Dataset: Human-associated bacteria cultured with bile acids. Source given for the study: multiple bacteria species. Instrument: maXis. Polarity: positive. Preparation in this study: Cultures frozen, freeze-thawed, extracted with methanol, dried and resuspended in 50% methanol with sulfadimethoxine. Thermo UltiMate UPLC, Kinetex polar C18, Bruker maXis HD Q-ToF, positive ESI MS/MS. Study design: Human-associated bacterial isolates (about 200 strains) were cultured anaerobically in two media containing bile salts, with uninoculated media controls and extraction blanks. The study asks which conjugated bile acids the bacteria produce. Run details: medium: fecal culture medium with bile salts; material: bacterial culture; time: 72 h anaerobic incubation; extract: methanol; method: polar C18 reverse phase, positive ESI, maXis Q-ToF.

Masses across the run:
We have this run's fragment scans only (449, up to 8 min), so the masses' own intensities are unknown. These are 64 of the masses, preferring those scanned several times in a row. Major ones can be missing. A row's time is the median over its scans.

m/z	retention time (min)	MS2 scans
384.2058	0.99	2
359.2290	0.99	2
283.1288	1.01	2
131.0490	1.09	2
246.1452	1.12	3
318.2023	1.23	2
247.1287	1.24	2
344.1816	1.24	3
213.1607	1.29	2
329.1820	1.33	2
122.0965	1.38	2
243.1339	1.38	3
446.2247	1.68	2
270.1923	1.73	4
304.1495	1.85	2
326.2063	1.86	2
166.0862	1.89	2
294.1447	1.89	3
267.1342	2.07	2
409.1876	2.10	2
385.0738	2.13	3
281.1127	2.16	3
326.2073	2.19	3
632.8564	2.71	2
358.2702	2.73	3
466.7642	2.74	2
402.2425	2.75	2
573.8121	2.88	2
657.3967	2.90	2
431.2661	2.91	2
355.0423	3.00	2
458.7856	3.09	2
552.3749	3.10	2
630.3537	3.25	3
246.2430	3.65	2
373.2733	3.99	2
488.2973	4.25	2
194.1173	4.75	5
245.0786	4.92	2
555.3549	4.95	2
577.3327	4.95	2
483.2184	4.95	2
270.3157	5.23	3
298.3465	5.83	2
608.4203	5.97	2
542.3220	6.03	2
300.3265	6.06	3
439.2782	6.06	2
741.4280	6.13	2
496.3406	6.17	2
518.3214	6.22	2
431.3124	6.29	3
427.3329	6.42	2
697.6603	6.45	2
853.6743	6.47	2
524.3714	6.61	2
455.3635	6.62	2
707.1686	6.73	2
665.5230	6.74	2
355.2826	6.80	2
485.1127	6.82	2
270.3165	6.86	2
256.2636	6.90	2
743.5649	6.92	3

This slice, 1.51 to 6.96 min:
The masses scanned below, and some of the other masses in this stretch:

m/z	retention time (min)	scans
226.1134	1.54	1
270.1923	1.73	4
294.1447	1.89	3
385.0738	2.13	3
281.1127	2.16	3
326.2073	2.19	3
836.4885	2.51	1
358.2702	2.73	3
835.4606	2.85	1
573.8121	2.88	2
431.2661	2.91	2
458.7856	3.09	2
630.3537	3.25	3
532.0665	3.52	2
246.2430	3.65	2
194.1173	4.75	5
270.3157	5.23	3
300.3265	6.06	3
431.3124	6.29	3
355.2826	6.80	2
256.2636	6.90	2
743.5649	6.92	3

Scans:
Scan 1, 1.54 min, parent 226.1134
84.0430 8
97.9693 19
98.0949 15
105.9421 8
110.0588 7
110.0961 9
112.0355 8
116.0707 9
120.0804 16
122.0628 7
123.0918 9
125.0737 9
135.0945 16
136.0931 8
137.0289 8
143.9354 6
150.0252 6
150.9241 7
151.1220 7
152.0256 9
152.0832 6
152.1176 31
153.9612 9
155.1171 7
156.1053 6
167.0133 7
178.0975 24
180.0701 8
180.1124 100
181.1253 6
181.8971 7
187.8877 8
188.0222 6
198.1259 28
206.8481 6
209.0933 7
Fragments with one fitting formula: 152.1176 C8H14N3+, 123.0918 C7H11N2+. No confident formula. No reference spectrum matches.

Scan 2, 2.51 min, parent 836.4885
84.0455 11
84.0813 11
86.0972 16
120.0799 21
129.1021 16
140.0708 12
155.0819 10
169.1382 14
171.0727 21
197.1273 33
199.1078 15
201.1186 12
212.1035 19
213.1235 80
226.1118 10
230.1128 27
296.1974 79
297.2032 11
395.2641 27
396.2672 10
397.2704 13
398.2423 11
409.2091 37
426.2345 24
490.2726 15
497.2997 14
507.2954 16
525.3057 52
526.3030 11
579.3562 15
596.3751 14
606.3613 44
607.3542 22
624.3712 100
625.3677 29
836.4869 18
Fragments with one fitting formula: 155.0819 C7H11N2O2+, 86.0972 C5H12N+, 84.0813 C5H10N+. Possible markers: 86.0972 (leucine or isoleucine immonium). No confident formula. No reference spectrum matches.

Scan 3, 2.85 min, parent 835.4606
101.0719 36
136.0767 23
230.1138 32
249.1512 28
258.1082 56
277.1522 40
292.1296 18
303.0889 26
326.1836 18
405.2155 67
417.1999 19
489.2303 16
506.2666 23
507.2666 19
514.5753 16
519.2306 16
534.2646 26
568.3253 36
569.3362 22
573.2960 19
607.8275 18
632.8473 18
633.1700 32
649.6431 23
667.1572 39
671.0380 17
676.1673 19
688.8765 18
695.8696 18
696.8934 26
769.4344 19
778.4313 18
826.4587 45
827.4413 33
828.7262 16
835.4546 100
C39H63N8O12+; most likely C39H62N8O12 as [M+H]+. No structure assigned. A better scan would help confirm this.
Peak formulas, by exact mass:
101.0719 = C4H9N2O+
136.0767 = C8H10NO+
230.1138 = C9H16N3O4+
249.1512 = C18H19N+•
258.1082 = C10H16N3O5+
326.1836 = C14H24N5O4+
489.2303 = C19H33N6O9+
534.2646 = C23H40N3O11+
769.4344 = C36H61N6O12+ loss of C3H2N2
778.4313 = C37H60N7O11+ loss of C2H3NO
835.4546 = C39H63N8O12+ (precursor)

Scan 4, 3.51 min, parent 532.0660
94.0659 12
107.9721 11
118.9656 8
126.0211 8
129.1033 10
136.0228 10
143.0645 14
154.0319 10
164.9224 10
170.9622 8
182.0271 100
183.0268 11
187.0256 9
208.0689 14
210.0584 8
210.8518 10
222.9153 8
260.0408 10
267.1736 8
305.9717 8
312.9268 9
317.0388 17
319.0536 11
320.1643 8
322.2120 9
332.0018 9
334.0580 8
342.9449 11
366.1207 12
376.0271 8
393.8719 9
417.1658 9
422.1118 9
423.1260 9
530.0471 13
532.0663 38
Fragments with one fitting formula: 129.1033 C6H13N2O+, 94.0659 C6H8N+. No confident formula. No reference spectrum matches.

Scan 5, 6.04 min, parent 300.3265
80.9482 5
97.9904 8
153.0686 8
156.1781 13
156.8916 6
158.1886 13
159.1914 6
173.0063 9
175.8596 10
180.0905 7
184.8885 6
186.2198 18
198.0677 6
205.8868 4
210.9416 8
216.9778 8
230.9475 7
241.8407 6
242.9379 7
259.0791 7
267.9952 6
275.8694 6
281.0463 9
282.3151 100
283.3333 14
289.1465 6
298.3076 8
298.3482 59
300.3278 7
Tentative composition C19H42NO+.

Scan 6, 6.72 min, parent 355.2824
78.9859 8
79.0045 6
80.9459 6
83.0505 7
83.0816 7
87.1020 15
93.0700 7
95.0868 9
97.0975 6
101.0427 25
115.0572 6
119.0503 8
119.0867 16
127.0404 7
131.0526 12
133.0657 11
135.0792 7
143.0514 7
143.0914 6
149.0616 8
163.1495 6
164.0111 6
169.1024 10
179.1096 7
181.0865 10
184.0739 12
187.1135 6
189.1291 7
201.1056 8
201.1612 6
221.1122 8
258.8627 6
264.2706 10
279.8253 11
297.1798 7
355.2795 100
Fragments with one fitting formula: 93.0700 C7H9+. No confident formula. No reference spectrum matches.

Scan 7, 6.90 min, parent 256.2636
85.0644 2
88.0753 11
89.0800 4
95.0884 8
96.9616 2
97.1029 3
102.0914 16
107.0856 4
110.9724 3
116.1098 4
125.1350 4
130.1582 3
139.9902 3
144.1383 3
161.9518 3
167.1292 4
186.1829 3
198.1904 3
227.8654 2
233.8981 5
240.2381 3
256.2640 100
C16H34NO+; most likely C16H33NO as [M+H]+. No structure assigned.

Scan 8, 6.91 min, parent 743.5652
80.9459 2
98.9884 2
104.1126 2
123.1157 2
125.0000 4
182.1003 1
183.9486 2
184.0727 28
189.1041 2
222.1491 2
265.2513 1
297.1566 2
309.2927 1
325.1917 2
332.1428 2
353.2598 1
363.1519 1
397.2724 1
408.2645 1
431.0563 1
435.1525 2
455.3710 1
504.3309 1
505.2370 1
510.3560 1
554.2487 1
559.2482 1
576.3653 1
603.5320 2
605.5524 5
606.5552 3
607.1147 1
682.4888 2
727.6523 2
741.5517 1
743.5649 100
Tentative composition C39H81N2NaO7P+. This spectrum alone may not be enough to confirm it.
Peak formulas, by exact mass:
222.1491 = C13H20NO2+
265.2513 = C16H34NaO+
510.3560 = C25H53NO7P+
743.5649 = C39H81N2NaO7P+ (precursor)

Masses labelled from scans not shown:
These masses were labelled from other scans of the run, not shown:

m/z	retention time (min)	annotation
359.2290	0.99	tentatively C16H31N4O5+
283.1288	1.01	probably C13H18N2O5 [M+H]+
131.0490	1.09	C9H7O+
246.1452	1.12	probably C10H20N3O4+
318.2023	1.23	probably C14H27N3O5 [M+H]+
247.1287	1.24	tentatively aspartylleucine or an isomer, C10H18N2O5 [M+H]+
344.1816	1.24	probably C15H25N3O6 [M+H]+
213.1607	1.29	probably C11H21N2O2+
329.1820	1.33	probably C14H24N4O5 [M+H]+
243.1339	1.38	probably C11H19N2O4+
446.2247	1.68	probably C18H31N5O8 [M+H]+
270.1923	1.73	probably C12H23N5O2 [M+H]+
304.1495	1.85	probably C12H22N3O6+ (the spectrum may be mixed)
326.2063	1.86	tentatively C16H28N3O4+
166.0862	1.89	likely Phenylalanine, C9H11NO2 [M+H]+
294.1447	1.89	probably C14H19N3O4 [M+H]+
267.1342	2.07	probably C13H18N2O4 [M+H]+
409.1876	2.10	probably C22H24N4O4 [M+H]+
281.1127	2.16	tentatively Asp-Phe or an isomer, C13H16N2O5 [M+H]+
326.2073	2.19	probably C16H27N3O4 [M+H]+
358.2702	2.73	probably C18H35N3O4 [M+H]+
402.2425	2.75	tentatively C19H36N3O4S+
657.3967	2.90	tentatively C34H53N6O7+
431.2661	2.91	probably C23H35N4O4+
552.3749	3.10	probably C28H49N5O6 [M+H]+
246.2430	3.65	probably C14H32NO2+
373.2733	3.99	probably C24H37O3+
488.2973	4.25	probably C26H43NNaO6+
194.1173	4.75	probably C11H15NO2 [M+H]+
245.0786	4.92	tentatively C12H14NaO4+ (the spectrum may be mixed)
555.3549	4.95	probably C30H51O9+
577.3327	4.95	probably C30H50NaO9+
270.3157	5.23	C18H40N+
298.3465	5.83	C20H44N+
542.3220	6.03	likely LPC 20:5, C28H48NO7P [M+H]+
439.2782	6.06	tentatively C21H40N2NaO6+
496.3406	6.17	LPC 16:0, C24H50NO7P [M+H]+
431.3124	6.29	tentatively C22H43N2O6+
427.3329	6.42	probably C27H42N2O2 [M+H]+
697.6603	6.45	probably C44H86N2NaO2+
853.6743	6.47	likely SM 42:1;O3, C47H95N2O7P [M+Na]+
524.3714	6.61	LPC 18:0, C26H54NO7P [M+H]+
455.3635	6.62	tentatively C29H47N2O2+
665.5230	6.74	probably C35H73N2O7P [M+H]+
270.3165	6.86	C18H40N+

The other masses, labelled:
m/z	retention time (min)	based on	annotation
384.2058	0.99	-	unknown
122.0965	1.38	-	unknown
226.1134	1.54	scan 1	unknown
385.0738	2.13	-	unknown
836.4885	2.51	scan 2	unknown
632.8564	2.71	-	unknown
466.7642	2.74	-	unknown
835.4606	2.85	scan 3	probably C39H62N8O12 [M+H]+
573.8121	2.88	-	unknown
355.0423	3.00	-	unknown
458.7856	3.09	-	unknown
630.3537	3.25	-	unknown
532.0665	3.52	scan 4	unknown
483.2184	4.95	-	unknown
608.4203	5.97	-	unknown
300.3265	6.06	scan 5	tentatively C19H42NO+
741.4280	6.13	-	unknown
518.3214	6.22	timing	probably [M+Na]+ of the molecule that gives 496.3406 (LPC 16:0)
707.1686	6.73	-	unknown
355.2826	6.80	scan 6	unknown
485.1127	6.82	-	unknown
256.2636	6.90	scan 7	probably C16H33NO [M+H]+
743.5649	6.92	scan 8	tentatively C39H81N2NaO7P+

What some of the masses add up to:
- At 6.17 min, 2 masses probably come from one molecule, LPC 16:0 (C24H50NO7P): 496.3406 [M+H]+ and 518.3214 [M+Na]+.